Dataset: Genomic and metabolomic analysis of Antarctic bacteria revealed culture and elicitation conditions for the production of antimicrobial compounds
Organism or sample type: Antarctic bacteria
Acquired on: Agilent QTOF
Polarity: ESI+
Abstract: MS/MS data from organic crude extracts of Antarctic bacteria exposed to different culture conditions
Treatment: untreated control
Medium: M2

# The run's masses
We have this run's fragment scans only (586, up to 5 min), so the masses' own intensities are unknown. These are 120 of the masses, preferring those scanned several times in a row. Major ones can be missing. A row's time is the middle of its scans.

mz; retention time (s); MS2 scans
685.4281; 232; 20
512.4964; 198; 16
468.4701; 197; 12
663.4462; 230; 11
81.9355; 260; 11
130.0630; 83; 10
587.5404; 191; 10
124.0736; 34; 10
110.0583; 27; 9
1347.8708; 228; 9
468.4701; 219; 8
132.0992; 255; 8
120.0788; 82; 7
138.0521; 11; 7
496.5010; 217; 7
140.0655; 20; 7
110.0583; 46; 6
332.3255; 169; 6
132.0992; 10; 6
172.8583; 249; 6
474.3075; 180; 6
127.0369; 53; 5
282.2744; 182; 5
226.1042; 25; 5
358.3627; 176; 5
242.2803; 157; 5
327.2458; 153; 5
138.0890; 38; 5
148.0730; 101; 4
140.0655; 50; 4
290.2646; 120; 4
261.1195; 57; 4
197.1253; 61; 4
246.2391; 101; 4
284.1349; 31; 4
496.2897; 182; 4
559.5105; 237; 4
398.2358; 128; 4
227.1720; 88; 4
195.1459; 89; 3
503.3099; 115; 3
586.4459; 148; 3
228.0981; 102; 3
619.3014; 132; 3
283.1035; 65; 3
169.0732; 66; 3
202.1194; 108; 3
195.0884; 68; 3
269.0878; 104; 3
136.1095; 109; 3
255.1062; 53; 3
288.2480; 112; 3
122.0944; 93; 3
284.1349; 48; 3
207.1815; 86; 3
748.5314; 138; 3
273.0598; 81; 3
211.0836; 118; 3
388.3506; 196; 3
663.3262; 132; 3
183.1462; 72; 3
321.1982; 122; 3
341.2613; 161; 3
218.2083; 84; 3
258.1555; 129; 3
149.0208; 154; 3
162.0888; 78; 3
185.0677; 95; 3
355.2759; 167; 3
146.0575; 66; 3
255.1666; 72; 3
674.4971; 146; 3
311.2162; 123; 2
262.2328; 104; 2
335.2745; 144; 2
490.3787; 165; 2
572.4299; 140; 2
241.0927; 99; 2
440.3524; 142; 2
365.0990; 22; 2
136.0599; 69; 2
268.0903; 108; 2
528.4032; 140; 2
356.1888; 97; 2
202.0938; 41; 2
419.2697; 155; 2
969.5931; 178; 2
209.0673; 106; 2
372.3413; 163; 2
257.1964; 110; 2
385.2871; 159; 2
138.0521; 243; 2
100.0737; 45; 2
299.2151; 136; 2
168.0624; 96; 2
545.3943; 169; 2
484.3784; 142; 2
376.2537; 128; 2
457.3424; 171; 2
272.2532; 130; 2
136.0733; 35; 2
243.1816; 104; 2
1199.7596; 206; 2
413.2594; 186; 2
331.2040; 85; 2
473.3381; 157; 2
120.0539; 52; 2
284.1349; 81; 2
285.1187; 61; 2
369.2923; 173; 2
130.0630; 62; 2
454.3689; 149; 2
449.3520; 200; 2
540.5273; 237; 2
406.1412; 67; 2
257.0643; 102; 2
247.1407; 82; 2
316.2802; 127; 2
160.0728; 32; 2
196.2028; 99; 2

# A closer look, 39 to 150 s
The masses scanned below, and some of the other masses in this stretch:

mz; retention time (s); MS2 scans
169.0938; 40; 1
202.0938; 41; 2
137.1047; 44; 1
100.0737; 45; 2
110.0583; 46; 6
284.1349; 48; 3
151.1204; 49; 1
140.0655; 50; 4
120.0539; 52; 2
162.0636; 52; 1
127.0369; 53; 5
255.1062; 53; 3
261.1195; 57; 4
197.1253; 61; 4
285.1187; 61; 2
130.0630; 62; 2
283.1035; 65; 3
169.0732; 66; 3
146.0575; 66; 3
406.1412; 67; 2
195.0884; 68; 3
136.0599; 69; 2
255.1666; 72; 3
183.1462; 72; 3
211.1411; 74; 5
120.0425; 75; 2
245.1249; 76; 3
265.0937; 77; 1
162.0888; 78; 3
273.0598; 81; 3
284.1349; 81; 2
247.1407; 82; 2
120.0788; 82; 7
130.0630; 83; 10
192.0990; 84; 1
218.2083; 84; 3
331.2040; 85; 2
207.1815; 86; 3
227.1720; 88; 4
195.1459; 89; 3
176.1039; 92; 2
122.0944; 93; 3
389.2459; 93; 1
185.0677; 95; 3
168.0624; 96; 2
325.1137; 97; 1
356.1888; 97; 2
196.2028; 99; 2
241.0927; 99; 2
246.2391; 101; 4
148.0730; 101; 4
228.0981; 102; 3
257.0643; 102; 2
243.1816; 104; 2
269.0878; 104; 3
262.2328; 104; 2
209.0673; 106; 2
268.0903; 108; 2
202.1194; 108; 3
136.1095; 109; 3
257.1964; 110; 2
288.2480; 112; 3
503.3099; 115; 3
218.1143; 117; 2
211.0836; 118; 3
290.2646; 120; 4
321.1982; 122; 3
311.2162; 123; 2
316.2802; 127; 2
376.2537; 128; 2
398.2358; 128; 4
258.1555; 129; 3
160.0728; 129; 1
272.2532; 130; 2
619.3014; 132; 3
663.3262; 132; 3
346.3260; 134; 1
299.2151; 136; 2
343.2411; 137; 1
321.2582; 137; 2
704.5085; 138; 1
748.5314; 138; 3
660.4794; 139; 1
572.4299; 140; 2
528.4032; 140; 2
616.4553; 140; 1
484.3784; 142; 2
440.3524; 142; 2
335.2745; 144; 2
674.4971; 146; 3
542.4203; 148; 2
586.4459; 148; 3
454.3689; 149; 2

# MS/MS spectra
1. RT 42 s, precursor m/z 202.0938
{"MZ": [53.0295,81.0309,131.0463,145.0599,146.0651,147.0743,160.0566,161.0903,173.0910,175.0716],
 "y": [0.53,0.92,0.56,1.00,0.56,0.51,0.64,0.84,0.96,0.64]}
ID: Fragments with one fitting formula: 161.0903 C6H13N2O3+, 147.0743 C5H11N2O3+.

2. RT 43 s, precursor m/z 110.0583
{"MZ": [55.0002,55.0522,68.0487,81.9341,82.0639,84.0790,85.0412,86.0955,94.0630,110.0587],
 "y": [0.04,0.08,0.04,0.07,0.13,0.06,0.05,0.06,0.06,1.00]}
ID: Neutral losses: CO to 82.0639, C2H2O to 68.0487.

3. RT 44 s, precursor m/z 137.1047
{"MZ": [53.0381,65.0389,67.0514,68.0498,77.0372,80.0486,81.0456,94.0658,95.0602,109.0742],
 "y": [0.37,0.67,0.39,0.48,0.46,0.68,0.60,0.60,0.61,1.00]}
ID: Neutral losses: C2H4 to 109.0742.

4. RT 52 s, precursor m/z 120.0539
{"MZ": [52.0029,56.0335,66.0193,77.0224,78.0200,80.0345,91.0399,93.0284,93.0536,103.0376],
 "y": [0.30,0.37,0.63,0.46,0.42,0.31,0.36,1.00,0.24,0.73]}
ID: Composition C6H6N3+; not identified further. A better scan would help confirm this.

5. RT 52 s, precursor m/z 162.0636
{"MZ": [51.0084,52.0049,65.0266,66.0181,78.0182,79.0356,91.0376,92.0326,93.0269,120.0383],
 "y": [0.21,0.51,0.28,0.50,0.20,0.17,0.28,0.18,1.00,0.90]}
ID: Fragments with one fitting formula: 91.0376 C3H7O3+.

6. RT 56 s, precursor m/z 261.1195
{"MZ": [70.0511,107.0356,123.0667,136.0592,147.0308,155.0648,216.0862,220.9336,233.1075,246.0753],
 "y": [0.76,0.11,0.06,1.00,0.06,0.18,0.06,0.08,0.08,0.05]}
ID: Tentative composition C14H17N2O3+. A better scan would help confirm this.

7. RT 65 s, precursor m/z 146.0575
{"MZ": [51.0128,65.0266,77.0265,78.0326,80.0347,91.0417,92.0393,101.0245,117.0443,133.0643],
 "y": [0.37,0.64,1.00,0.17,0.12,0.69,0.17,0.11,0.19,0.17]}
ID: C7H9NNaO+; most likely C7H9NO as [M+Na]+. No structure assigned. A better scan would help confirm this. Estimated probability 0.70.

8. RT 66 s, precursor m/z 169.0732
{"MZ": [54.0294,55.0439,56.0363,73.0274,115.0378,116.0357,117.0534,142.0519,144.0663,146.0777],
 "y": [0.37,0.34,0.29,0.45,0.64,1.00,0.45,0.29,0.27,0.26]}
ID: Tentative composition C9H10N2Na+. Another ion of the same compound would help confirm this.

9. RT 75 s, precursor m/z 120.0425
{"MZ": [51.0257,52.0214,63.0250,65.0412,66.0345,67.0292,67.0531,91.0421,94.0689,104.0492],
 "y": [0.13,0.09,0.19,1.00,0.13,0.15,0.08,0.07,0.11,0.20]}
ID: Tentative composition C5H7NNaO+. Another ion of the same compound would help confirm this. Much of the strong signal is not assigned to this ion.

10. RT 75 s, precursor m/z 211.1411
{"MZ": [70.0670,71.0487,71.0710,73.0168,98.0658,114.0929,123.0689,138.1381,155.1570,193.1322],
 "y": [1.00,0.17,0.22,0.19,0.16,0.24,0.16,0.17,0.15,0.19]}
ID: Composition C11H19N2O2+; not identified further. A better scan would help confirm this. Much of the strong signal is not assigned to this ion.

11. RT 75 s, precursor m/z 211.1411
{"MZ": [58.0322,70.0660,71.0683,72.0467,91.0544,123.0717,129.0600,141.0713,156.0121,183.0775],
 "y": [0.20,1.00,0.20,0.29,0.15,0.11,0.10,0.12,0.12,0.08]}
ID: Composition C11H19N2O2+; not identified further. A better scan would help confirm this. Much of the strong signal is not assigned to this ion.

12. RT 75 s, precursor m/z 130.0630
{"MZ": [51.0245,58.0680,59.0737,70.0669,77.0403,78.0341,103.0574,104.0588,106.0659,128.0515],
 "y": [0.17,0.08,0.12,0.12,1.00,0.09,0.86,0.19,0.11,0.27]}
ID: Fragments with one fitting formula: 78.0341 C5H4N+.

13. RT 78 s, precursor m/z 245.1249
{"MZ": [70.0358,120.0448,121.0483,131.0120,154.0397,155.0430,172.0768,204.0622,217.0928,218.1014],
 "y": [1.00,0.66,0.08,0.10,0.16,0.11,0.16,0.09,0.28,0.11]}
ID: Tentative composition C14H17N2O2+. A better scan would help confirm this.

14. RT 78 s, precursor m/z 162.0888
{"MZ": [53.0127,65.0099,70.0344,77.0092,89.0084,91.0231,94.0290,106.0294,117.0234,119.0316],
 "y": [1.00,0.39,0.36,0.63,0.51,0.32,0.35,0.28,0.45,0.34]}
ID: Unknown.

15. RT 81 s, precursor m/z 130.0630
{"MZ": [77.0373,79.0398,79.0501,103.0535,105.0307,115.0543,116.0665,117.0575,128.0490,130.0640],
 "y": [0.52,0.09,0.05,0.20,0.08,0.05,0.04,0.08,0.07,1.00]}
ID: Not annotated.

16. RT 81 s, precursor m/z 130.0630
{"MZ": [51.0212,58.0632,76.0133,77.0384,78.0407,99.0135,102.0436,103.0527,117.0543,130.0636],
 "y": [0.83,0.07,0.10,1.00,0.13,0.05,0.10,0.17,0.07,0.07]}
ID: Neutral losses: HCN to 103.0527. Fragments with one fitting formula: 117.0543 C5H9O3+.

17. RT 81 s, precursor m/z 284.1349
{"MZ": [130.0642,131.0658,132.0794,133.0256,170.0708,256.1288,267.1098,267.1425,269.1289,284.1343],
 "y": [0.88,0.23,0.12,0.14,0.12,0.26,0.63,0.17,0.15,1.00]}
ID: Neutral losses: NH3 to 267.1098.

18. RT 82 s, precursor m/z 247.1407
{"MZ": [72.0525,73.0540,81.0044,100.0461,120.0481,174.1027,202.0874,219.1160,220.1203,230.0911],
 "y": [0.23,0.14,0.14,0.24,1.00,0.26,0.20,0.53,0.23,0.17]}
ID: Tentative composition C14H19N2O2+. A better scan would help confirm this.

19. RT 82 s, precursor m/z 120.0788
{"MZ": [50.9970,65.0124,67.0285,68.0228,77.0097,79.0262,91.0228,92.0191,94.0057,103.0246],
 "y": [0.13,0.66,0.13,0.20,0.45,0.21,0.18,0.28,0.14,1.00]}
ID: No confident match or formula.

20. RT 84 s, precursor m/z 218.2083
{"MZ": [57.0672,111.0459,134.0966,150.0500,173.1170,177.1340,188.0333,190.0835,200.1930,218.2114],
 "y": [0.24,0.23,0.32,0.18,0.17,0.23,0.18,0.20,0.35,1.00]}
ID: Composition C12H28NO2+; not identified further. A better scan would help confirm this. Much of the strong signal is not assigned to this ion.

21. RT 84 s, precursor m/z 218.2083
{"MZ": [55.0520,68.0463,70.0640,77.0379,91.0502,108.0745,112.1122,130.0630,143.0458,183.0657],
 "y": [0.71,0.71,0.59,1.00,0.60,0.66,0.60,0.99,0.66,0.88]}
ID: Tentative composition C12H28NO2+. A better scan would help confirm this. Much of the strong signal is not assigned to this ion.

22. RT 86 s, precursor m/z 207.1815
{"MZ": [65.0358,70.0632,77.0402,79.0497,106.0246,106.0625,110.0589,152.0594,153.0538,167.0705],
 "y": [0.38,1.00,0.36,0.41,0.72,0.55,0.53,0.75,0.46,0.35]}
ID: Not annotated.

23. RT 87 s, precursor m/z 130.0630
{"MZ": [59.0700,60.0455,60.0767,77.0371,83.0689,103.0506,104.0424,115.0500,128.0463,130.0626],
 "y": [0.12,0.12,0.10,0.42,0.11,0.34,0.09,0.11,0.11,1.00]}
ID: Fragments with one fitting formula: 60.0455 C2H6NO+.

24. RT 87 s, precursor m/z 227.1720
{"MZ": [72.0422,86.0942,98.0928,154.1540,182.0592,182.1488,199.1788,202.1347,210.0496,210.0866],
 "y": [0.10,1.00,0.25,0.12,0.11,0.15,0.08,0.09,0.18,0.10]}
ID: Composition C12H23N2O2+; not identified further. A better scan would help confirm this. Much of the strong signal is not assigned to this ion.

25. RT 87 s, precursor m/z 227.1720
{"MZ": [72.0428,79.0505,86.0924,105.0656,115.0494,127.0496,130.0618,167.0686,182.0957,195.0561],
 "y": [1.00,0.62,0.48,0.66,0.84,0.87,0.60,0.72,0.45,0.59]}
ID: Tentative composition C12H23N2O2+. A better scan would help confirm this. Much of the strong signal is not assigned to this ion.

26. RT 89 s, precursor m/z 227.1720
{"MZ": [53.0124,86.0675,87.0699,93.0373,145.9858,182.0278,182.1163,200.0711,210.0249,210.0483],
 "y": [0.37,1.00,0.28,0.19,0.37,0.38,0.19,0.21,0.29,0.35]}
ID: Tentative composition C12H23N2O2+. A better scan would help confirm this. Much of the strong signal is not assigned to this ion.

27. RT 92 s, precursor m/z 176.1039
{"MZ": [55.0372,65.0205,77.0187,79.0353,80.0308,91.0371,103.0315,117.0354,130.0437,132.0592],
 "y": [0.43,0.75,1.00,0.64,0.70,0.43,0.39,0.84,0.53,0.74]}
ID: Unknown.

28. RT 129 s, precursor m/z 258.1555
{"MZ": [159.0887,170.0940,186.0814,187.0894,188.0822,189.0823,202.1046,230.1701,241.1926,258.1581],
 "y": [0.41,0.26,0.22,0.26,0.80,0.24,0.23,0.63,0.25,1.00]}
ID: No confident match or formula.

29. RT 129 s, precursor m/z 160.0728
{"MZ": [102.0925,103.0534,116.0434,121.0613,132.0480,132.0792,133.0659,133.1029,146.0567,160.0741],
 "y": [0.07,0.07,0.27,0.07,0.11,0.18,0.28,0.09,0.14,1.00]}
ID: Neutral losses: CO to 132.0792.

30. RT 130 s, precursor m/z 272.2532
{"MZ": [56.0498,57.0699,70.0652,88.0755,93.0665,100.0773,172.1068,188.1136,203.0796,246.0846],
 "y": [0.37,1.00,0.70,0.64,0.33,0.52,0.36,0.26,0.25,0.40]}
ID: Fragments with one fitting formula: 70.0652 C4H8N+, 57.0699 C4H9+, 56.0498 C3H6N+.

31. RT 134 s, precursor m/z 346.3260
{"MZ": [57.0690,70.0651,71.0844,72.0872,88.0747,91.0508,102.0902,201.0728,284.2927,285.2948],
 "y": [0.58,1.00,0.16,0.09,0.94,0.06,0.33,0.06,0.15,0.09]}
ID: Fragments with one fitting formula: 88.0747 C4H10NO+, 71.0844 C5H11+, 70.0651 C4H8N+, 57.0690 C4H9+.

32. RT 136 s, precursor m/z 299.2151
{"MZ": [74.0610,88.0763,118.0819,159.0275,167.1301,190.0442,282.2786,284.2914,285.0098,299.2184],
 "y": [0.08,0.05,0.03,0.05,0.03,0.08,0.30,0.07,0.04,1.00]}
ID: Fragments with one fitting formula: 88.0763 C4H10NO+, 74.0610 C3H8NO+.

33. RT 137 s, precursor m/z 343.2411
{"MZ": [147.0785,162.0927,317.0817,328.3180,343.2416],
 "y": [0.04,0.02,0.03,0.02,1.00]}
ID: Composition C17H36NaO5+; not identified further. Another ion of the same compound would help confirm this.

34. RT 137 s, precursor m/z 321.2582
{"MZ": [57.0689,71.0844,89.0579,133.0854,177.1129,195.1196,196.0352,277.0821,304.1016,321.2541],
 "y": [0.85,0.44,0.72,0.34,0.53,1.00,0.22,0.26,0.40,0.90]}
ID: Fragments with one fitting formula: 89.0579 C4H9O2+, 71.0844 C5H11+, 57.0689 C4H9+.

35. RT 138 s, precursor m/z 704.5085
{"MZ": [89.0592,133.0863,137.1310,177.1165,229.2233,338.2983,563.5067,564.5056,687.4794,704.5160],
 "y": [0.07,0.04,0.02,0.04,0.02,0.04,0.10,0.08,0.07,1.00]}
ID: Tentative composition C34H74NO13+. A better scan would help confirm this.

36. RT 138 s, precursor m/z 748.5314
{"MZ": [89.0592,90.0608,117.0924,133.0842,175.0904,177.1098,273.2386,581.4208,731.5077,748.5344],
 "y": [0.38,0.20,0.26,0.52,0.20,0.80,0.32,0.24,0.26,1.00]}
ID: Tentative composition C36H78NO14+. A better scan would help confirm this. Estimated probability 0.67.
Structure candidates for C36H74O14 [M+NH4]+, most likely first: CCCCCCCCCCOCCOCCOCCOCCOCCOCCOCCOCCOCCOCCOCCOCCOCCO: 22%; not listed: 78%
Peak assignments: m/z 89.0592 C4H9O2+; m/z 133.0842 C6H13O3+; m/z 177.1098 C8H17O4+; m/z 731.5077 C36H75O14+ loss of NH3; m/z 748.5344 C36H78NO14+ precursor

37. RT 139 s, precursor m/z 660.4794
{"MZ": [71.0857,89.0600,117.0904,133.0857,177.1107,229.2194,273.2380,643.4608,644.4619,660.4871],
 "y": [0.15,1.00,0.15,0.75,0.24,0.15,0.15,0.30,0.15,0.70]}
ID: [M+NH4]+ of C32H66O12; a weak lead is CCCCCCCCCCOCCOCCOCCOCCOCCOCCOCCOCCOCCOCCOCCO or something close to it. Estimated probability 0.56. Class: Organooxygen compounds.
Peak assignments: m/z 71.0857 C5H11+; m/z 89.0600 C4H9O2+; m/z 117.0904 C6H13O2+; m/z 133.0857 C6H13O3+; m/z 177.1107 C8H17O4+; m/z 643.4608 C32H67O12+ loss of NH3; m/z 644.4619 C31H66NO12+ loss of CH4; m/z 660.4871 C32H70NO12+ precursor

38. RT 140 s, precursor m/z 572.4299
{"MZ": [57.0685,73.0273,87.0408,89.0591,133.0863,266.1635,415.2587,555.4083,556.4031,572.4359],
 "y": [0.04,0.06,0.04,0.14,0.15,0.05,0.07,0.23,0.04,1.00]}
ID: C28H62NO10+; most likely C28H58O10 as [M+NH4]+. No structure assigned. A better scan would help confirm this. Estimated probability 0.77.
Structure candidates for C28H58O10 [M+NH4]+, most likely first: CCCCCCCCCCOCCOCCOCCOCCOCCOCCOCCOCCOCCO: 39%; CC(C)CCCCCCCOCCOCCOCCOCCOCCOCCOCCOCCOCCO: 3%; not listed: 58%
Peak assignments: m/z 57.0685 C4H9+; m/z 73.0273 C3H5O2+; m/z 89.0591 C4H9O2+; m/z 133.0863 C6H13O3+; m/z 555.4083 C28H59O10+ loss of NH3; m/z 556.4031 C27H58NO10+ loss of CH4; m/z 572.4359 C28H62NO10+ precursor

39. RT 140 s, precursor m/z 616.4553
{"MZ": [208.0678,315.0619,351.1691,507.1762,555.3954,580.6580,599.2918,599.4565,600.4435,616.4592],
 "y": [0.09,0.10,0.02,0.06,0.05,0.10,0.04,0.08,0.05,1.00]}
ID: Tentative composition C30H66NO11+. A better scan would help confirm this.

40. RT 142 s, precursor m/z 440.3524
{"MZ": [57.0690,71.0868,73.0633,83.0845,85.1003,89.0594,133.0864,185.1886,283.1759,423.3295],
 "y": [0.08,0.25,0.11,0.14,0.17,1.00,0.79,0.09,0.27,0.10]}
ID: [M+NH4]+ of C22H46O7; a weak lead is CCCCCCCCCCOCCOCCOCCOCCOCCOCCO or something close to it. Estimated probability 0.62. Class: Organooxygen compounds.
Peak assignments: m/z 57.0690 C4H9+; m/z 71.0868 C5H11+; m/z 73.0633 C4H9O+; m/z 83.0845 C6H11+; m/z 85.1003 C6H13+; m/z 89.0594 C4H9O2+; m/z 133.0864 C6H13O3+; m/z 185.1886 C12H25O+; m/z 283.1759 C12H27O7+; m/z 423.3295 C22H47O7+ loss of NH3

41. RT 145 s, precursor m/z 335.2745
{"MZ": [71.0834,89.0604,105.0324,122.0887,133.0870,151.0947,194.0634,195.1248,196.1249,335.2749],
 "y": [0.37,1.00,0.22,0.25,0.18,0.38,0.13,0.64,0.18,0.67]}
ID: Composition C18H39O5+; not identified further. A better scan would help confirm this.

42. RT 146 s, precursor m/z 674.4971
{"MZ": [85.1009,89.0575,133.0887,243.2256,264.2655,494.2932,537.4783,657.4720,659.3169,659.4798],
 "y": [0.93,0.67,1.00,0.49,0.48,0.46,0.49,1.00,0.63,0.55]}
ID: Tentative composition C33H72NO12+. A better scan would help confirm this. Estimated probability 0.73.
Peak assignments: m/z 85.1009 C6H13+; m/z 264.2655 C18H34N+; m/z 657.4720 C33H69O12+ loss of NH3

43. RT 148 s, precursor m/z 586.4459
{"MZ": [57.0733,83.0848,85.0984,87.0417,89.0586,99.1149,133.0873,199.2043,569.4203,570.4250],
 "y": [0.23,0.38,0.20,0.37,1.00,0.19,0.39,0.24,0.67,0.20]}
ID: Tentative composition C29H64NO10+. Estimated probability 0.59.
Peak assignments: m/z 83.0848 C6H11+; m/z 89.0586 C4H9O2+; m/z 99.1149 C7H15+; m/z 199.2043 C13H27O+; m/z 569.4203 C29H61O10+ loss of NH3

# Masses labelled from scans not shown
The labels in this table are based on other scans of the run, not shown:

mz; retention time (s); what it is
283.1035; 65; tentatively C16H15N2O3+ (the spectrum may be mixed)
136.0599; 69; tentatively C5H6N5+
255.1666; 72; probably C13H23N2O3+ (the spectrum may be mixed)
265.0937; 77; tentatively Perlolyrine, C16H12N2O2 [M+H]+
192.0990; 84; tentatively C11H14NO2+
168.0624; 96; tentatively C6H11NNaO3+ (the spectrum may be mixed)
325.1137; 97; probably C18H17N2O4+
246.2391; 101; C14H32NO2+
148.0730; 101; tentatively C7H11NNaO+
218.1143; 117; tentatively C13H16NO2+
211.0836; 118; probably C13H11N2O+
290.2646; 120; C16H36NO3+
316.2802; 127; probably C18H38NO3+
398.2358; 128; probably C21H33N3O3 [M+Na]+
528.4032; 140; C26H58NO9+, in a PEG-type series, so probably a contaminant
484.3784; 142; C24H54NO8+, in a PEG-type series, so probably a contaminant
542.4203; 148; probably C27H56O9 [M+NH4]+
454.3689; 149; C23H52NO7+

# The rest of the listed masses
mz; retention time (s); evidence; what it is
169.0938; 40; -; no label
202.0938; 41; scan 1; no label
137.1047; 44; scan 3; no label
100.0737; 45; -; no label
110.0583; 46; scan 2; no label
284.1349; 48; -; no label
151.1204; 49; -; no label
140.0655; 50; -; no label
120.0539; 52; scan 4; probably C6H6N3+
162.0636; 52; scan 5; no label
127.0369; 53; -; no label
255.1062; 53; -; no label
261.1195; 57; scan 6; tentatively C14H17N2O3+
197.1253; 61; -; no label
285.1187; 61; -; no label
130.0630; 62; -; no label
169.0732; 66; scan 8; tentatively C9H10N2Na+
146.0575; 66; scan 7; probably C7H9NO [M+Na]+
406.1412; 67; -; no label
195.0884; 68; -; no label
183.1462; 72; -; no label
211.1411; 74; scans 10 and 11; probably C11H19N2O2+ (the spectrum may be mixed)
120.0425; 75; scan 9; tentatively C5H7NNaO+ (the spectrum may be mixed)
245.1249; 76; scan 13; tentatively C14H17N2O2+
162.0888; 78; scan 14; no label
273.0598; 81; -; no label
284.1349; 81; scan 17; no label
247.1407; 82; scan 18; tentatively C14H19N2O2+
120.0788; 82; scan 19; no label
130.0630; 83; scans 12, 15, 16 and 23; no label
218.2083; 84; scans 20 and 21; probably C12H28NO2+ (the spectrum may be mixed)
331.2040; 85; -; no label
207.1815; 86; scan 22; no label
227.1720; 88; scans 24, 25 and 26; probably C12H23N2O2+ (the spectrum may be mixed)
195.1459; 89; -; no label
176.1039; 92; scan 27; no label
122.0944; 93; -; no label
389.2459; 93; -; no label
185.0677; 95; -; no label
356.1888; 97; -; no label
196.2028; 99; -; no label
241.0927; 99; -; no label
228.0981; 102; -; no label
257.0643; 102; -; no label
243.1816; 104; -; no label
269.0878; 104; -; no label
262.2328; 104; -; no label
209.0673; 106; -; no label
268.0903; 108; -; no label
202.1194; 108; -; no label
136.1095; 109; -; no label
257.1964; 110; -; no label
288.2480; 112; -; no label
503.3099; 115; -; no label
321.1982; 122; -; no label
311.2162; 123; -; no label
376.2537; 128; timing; probably [M+H]+ of the molecule that gives 398.2358 (C21H33N3O3)
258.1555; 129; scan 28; no label
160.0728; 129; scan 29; no label
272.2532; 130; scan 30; no label
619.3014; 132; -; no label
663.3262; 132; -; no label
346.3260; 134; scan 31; no label
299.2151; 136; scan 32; no label
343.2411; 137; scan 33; probably C17H36NaO5+
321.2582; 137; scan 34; no label
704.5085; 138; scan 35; tentatively C34H74NO13+, in a PEG-type series, so probably a contaminant
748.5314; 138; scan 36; tentatively C36H78NO14+, in a PEG-type series, so probably a contaminant
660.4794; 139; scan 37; tentatively CCCCCCCCCCOCCOCCOCCOCCOCCOCCOCCOCCOCCOCCOCCO or an isomer, C32H66O12 [M+NH4]+, usually a lab contaminant
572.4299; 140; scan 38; probably C28H58O10 [M+NH4]+, in a PEG-type series, so probably a contaminant
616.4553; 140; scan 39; tentatively C30H66NO11+, in a PEG-type series, so probably a contaminant
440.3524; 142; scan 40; tentatively CCCCCCCCCCOCCOCCOCCOCCOCCOCCO or an isomer, C22H46O7 [M+NH4]+, usually a lab contaminant
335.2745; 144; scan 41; probably C18H39O5+
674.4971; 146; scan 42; tentatively C33H72NO12+
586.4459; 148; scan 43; tentatively C29H64NO10+

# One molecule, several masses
- At 128 s, 2 masses probably come from one molecule, C21H33N3O3: 398.2358 [M+Na]+ and 376.2537 [M+H]+.